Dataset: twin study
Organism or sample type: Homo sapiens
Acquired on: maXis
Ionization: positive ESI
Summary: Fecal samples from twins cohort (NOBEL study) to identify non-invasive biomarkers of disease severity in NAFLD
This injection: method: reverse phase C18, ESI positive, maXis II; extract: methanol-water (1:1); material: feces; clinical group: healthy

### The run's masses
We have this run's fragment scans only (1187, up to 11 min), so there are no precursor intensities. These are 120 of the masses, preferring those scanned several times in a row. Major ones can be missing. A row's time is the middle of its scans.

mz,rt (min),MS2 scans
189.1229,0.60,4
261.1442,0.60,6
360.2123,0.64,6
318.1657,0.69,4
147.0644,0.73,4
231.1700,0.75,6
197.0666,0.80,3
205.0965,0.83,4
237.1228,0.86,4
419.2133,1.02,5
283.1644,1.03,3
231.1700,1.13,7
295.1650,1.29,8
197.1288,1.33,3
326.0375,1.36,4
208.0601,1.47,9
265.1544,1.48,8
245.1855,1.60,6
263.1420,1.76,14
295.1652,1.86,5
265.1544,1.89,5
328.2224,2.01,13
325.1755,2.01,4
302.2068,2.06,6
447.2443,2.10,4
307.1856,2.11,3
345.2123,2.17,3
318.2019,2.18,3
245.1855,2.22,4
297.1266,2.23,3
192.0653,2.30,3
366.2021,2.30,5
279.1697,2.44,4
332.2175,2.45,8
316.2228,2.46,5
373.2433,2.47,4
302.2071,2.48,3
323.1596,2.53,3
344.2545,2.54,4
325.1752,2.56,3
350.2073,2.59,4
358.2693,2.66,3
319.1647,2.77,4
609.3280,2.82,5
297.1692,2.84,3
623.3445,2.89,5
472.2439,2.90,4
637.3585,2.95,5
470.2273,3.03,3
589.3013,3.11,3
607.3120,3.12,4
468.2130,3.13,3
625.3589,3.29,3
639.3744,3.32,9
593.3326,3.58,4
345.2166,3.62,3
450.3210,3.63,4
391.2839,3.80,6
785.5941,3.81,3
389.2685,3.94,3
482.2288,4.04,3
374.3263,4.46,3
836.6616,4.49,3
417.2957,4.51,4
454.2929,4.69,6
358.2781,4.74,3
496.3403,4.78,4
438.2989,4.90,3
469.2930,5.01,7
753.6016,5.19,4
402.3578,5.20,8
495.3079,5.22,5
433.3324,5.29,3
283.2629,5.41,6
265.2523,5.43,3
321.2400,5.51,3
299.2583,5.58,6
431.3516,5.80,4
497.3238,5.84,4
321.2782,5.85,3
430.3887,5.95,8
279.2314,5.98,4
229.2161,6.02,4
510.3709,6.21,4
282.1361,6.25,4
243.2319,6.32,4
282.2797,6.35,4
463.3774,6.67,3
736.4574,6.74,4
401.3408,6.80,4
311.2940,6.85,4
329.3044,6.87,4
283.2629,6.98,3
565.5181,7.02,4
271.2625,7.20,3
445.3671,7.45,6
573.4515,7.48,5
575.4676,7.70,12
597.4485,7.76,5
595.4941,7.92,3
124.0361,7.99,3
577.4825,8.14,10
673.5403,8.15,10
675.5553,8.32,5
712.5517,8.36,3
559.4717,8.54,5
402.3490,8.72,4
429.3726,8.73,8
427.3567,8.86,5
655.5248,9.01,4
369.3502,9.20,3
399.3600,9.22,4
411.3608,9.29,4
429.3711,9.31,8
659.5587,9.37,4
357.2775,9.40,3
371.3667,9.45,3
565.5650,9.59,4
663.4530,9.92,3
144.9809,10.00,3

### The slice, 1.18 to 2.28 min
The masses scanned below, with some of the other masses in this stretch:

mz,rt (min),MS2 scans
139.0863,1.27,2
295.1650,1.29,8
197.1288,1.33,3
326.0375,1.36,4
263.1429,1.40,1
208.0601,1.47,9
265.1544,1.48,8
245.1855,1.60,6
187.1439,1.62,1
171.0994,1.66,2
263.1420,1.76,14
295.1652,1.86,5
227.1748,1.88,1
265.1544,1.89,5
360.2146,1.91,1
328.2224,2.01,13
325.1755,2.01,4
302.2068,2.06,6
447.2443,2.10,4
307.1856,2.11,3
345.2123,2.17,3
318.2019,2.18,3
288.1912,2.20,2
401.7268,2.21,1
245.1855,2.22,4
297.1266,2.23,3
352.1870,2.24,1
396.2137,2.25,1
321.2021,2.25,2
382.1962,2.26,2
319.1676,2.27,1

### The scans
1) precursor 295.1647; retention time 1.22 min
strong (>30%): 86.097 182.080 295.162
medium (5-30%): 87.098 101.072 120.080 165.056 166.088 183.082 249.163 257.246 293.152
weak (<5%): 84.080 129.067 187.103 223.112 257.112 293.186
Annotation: [M+H]+ of C15H22N2O4; a weak lead is Ile-Tyr, CCC(C)C(N)C(=O)NC(Cc1ccc(O)cc1)C(=O)O or something close to it. This scan alone may not settle the call. Estimated probability 0.69.
Assigned peaks: m/z 295.162 C15H23N2O4+ (precursor); m/z 182.080 C9H12NO3+; m/z 120.080 C8H10N+; m/z 86.097 C5H12N+; m/z 84.080 C5H10N+
Chance of each structure for C15H22N2O4 [M+H]+: Ile-Tyr, CCC(C)C(N)C(=O)NC(Cc1ccc(O)cc1)C(=O)O (0.28); H-Leu-Tyr-OH, CC(C)CC(N)C(=O)NC(Cc1ccc(O)cc1)C(=O)O (0.17); none of these (0.55)

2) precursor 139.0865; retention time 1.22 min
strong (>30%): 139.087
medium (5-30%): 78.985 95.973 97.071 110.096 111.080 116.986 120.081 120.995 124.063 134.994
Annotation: Composition C7H11N2O+; not identified further.

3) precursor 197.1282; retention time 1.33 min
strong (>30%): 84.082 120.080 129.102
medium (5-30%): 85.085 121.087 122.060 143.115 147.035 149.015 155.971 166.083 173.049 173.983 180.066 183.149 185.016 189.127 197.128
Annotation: Tentative composition C10H17N2O2+. This scan alone may not settle the call. Estimated probability 0.79.
Assigned peaks: m/z 197.128 C10H17N2O2+ (precursor); m/z 129.102 C6H13N2O+ (loss of C4H4O); m/z 122.060 C7H8NO+ (loss of C3H9NO); m/z 120.080 C8H10N+ (loss of C2H7NO2)

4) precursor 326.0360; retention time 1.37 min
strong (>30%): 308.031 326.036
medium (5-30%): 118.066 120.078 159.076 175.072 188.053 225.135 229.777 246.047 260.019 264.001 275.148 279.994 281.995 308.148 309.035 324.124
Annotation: Tentative composition C11H12N5O3S2+. This scan alone may not settle the call.

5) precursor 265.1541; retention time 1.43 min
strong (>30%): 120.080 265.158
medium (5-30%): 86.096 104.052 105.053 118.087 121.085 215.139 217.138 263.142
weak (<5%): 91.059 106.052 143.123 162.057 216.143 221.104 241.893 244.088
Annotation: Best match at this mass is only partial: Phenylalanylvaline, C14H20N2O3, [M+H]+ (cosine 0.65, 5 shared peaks). Ranked ion formulas (unconfirmed): C14H21N2O3+ 0.66. The first would be C14H20N2O3 as [M+H]+. Under C14H21N2O3+: fragment formulas: 215.139 C10H19N2O3+, 120.080 C8H10N+, 86.096 C5H12N+.

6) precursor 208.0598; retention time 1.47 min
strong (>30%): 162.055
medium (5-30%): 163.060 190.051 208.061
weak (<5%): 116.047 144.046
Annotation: Likely formula C10H9NO4 ([M+H]+, ion C10H10NO4+). This scan alone may not settle the call. Estimated probability 0.92.
Assigned peaks: m/z 208.061 C10H10NO4+ (precursor); m/z 162.055 C9H8NO2+ (loss of CH2O2)
Chance of each structure for C10H9NO4 [M+H]+: 2-(6-hydroxy-2-oxo-1,3-dihydroindol-3-yl)acetic acid, O=C(O)CC1C(=O)Nc2cc(O)ccc21 (0.15); 2-(5-hydroxy-2-oxo-1,3-dihydroindol-3-yl)acetic acid, O=C(O)CC1C(=O)Nc2ccc(O)cc21 (in silico) (0.06); none of these (0.79)

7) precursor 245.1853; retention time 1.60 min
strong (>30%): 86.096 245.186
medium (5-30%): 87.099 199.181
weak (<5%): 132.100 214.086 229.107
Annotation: Composition C12H25N2O3+; not identified further. Estimated probability 0.97. Likely class: Carboxylic acids and derivatives. This scan alone may not settle the call.
Assigned peaks: m/z 245.186 C12H25N2O3+ (precursor); m/z 199.181 C11H23N2O+ (loss of CH2O2); m/z 86.096 C5H12N+
Chance of each structure for C12H24N2O3 [M+H]+: Leucylleucine, CC(C)CC(N)C(=O)NC(CC(C)C)C(=O)O (0.09); H-Leu-Ile-OH, CCC(C)C(NC(=O)C(N)CC(C)C)C(=O)O (0.07); none of these (0.84)

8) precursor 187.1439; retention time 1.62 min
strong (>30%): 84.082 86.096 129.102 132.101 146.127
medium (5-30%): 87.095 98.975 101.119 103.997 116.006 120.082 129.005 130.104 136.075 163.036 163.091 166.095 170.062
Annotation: Likely formula C9H18N2O2 ([M+H]+, ion C9H19N2O2+). This scan alone may not settle the call. Estimated probability 0.76.
Assigned peaks: m/z 132.101 C6H14NO2+ (loss of C3H5N); m/z 129.102 C6H13N2O+ (loss of C3H6O); m/z 86.096 C5H12N+; m/z 84.082 C5H10N+

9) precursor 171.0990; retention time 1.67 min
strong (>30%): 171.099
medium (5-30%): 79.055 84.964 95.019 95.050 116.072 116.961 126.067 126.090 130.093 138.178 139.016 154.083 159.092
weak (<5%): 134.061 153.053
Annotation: Tentative composition C7H16NaO3+. This scan alone may not settle the call.

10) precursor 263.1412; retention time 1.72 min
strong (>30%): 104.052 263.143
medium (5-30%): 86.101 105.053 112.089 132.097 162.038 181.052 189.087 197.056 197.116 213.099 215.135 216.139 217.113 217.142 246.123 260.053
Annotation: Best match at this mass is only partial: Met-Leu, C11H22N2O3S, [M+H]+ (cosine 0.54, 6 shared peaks).

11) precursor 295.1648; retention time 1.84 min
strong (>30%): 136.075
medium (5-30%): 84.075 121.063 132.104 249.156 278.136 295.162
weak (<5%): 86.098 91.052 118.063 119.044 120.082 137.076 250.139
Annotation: [M+H]+ of C15H22N2O4; a weak lead is H-Tyr-Leu-OH, CC(C)CC(NC(=O)C(N)Cc1ccc(O)cc1)C(=O)O or something close to it. Estimated probability 0.58.
Assigned peaks: m/z 295.162 C15H23N2O4+ (precursor); m/z 136.075 C8H10NO+
Chance of each structure for C15H22N2O4 [M+H]+: H-Tyr-Leu-OH, CC(C)CC(NC(=O)C(N)Cc1ccc(O)cc1)C(=O)O (0.10); H-Tyr-Ile-OH, CCC(C)C(NC(=O)C(N)Cc1ccc(O)cc1)C(=O)O (0.06); CCCCC(NC(=O)C(N)Cc1ccc(O)cc1)C(=O)O (0.03); none of these (0.81)

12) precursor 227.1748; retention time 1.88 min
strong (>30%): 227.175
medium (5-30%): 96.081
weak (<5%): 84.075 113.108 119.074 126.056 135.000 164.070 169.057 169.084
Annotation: Tentative composition C12H23N2O2+.

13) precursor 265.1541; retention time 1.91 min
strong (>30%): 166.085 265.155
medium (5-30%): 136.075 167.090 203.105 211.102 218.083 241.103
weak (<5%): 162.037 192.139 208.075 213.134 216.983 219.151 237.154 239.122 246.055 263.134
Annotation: Likely formula C14H20N2O3 ([M+H]+, ion C14H21N2O3+). Estimated probability 0.85.
Assigned peaks: m/z 265.155 C14H21N2O3+ (precursor); m/z 203.105 C13H15O2+ (loss of CH6N2O); m/z 166.085 C9H12NO2+ (loss of C5H9NO); m/z 136.075 C8H10NO+

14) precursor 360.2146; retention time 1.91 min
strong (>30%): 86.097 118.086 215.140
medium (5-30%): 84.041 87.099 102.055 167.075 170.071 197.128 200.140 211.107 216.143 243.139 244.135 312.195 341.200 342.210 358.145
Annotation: Fragments with one fitting formula: 118.086 C5H12NO2+, 102.055 C4H8NO2+, 86.097 C5H12N+. Possible markers: 86.097 (leucine or isoleucine immonium).

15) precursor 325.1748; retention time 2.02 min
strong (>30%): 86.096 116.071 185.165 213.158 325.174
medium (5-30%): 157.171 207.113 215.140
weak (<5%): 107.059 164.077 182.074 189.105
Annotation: Tentative composition C16H25N2O5+. This scan alone may not settle the call. Estimated probability 0.80.
Assigned peaks: m/z 325.174 C16H25N2O5+ (precursor); m/z 213.158 C11H21N2O2+; m/z 207.113 C11H15N2O2+; m/z 185.165 C10H21N2O+; m/z 116.071 C5H10NO2+; m/z 86.096 C5H12N+

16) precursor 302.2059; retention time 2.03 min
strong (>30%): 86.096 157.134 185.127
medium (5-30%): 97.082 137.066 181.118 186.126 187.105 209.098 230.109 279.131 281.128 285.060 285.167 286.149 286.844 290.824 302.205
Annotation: Likely formula C14H27N3O4 ([M+H]+, ion C14H28N3O4+). This scan alone may not settle the call. Estimated probability 0.73.
Assigned peaks: m/z 302.205 C14H28N3O4+ (precursor); m/z 186.126 C13H16N+; m/z 185.127 C9H17N2O2+; m/z 181.118 C6H17N2O4+; m/z 157.134 C8H17N2O+; m/z 86.096 C5H12N+
Chance of each structure for C14H27N3O4 [M+H]+: Leu-Ala-Val, CC(C)CC(N)C(=O)NC(C)C(=O)NC(C(=O)O)C(C)C (0.05); Ala-Leu-Val, CC(C)CC(NC(=O)C(C)N)C(=O)NC(C(=O)O)C(C)C (0.05); Ile-Ala-Val, CCC(C)C(N)C(=O)NC(C)C(=O)NC(C(=O)O)C(C)C (0.05); Ala-Ile-Val, CCC(C)C(NC(=O)C(C)N)C(=O)NC(C(=O)O)C(C)C (0.05); none of these (0.80)

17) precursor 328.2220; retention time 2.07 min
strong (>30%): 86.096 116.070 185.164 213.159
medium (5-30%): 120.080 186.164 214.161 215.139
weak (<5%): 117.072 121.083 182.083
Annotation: Likely formula C16H29N3O4 ([M+H]+, ion C16H30N3O4+). Estimated probability 0.97.
Assigned peaks: m/z 215.139 C10H19N2O3+; m/z 213.159 C11H21N2O2+; m/z 185.164 C10H21N2O+; m/z 120.080 C8H10N+; m/z 116.070 C5H10NO2+; m/z 86.096 C5H12N+
Chance of each structure for C16H29N3O4 [M+H]+: Val-Leu-Pro, CC(C)CC(NC(=O)C(N)C(C)C)C(=O)N1CCCC1C(=O)O (0.29); Val-Ile-Pro, CCC(C)C(NC(=O)C(N)C(C)C)C(=O)N1CCCC1C(=O)O (0.14); Ile-Val-Pro, CCC(C)C(N)C(=O)NC(C(=O)N1CCCC1C(=O)O)C(C)C (0.06); Leu-Val-Pro, CC(C)CC(N)C(=O)NC(C(=O)N1CCCC1C(=O)O)C(C)C (0.05); none of these (0.46)

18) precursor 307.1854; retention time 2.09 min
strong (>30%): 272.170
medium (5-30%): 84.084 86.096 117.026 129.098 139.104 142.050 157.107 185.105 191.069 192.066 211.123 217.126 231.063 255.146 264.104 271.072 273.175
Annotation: Fragments with one fitting formula: 157.107 C6H13N4O+, 86.096 C5H12N+. Possible markers: 86.096 (leucine or isoleucine immonium).

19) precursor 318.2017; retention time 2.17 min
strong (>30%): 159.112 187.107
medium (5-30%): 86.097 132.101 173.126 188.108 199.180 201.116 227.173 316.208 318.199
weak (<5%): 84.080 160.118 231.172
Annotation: Likely formula C14H27N3O5 ([M+H]+, ion C14H28N3O5+). Estimated probability 0.95. Likely class: Carboxylic acids and derivatives.
Assigned peaks: m/z 318.199 C14H28N3O5+ (precursor); m/z 227.173 C12H23N2O2+ (loss of C2H5NO3); m/z 199.180 C11H23N2O+; m/z 187.107 C8H15N2O3+; m/z 159.112 C7H15N2O2+; m/z 132.101 C6H14NO2+; m/z 86.097 C5H12N+
Chance of each structure for C14H27N3O5 [M+H]+: Ser-Val-Leu, CC(C)CC(NC(=O)C(NC(=O)C(N)CO)C(C)C)C(=O)O (0.25); Ser-Val-Ile, CCC(C)C(NC(=O)C(NC(=O)C(N)CO)C(C)C)C(=O)O (0.12); none of these (0.63)

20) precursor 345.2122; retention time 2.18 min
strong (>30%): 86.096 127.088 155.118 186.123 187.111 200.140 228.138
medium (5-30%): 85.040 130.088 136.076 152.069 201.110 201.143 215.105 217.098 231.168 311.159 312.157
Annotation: Tentative composition C15H29N4O5+. This scan alone may not settle the call. Estimated probability 0.75.
Assigned peaks: m/z 231.168 C11H23N2O3+; m/z 228.138 C13H16N4+•; m/z 217.098 C12H13N2O2+; m/z 187.111 C13H15O+; m/z 186.123 C8H16N3O2+; m/z 155.118 C8H15N2O+; m/z 152.069 C6H8N4O+•; m/z 136.076 C8H10NO+; m/z 86.096 C5H12N+; m/z 85.040 C3H5N2O+
Chance of each structure for C15H28N4O5 [M+H]+: Asn-Ile-Val, CCC(C)C(NC(=O)C(N)CC(N)=O)C(=O)NC(C(=O)O)C(C)C (0.04); Val-Asn-Ile, CCC(C)C(NC(=O)C(CC(N)=O)NC(=O)C(N)C(C)C)C(=O)O (0.04); COC(=O)C(C)(C)NC(=O)C(CC(C)C)NC(=O)CNC(=O)CN (0.03); Asn-Val-Ile, CCC(C)C(NC(=O)C(NC(=O)C(N)CC(N)=O)C(C)C)C(=O)O (0.03); none of these (0.86)

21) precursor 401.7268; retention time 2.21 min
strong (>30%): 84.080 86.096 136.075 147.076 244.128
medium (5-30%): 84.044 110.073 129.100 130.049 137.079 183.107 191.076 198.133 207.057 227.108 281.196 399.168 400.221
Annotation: Fragments with one fitting formula: 130.049 C5H8NO3+, 86.096 C5H12N+, 84.080 C5H10N+, 84.044 C4H6NO+. Possible markers: 86.096 (leucine or isoleucine immonium), 84.080 (lysine or pipecolate immonium), 84.044 (glutamate or glutamine fragment).

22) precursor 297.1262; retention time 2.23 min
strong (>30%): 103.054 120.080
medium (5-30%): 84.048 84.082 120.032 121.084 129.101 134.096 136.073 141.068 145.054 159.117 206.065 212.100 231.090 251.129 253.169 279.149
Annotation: Tentative composition C14H21N2O3S+. Estimated probability 0.59.
Assigned peaks: m/z 159.117 C12H15+; m/z 134.096 C9H12N+; m/z 129.101 C6H13N2O+; m/z 120.080 C8H10N+; m/z 120.032 C6H4N2O+•; m/z 103.054 C8H7+

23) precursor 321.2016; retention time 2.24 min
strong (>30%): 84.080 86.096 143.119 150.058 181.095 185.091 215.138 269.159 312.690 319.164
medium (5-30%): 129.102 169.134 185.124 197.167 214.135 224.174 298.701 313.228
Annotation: Fragments with one fitting formula: 169.134 C9H17N2O+, 86.096 C5H12N+, 84.080 C5H10N+. Possible markers: 86.096 (leucine or isoleucine immonium), 84.080 (lysine or pipecolate immonium).

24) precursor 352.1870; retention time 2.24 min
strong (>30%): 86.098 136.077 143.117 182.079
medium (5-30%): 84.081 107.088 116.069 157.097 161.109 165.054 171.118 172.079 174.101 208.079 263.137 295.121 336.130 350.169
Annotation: Likely formula C17H25N3O5 ([M+H]+, ion C17H26N3O5+).

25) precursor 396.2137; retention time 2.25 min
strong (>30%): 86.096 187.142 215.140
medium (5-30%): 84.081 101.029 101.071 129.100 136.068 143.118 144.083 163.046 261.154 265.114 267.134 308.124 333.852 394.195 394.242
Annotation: Fragments with one fitting formula: 143.118 C7H15N2O+, 101.071 C4H9N2O+, 86.096 C5H12N+, 84.081 C5H10N+. Possible markers: 86.096 (leucine or isoleucine immonium), 84.081 (lysine or pipecolate immonium).

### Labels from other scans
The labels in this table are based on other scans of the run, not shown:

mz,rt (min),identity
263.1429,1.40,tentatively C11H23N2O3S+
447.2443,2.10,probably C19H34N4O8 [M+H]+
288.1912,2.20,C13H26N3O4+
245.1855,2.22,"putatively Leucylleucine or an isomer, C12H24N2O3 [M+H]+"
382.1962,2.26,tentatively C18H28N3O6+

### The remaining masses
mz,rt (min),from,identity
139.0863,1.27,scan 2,probably C7H11N2O+
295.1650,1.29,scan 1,"tentatively Ile-Tyr or an isomer, C15H22N2O4 [M+H]+"
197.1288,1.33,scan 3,tentatively C10H17N2O2+
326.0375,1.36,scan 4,tentatively C11H12N5O3S2+
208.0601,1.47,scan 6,probably C10H9NO4 [M+H]+
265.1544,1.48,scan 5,unknown
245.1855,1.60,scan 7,probably C12H25N2O3+
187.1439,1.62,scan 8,probably C9H18N2O2 [M+H]+
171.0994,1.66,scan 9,tentatively C7H16NaO3+
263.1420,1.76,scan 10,unknown
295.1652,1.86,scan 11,"tentatively H-Tyr-Leu-OH or an isomer, C15H22N2O4 [M+H]+"
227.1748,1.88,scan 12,tentatively C12H23N2O2+
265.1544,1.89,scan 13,probably C14H20N2O3 [M+H]+
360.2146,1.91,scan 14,unknown
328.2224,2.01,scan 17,probably C16H29N3O4 [M+H]+
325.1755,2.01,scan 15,tentatively C16H25N2O5+
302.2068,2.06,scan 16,probably C14H27N3O4 [M+H]+
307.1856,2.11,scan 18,unknown
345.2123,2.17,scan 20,tentatively C15H29N4O5+
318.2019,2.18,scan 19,probably C14H27N3O5 [M+H]+
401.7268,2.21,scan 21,unknown
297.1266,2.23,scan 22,tentatively C14H21N2O3S+
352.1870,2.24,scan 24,probably C17H25N3O5 [M+H]+
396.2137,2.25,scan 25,unknown
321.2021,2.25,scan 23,unknown
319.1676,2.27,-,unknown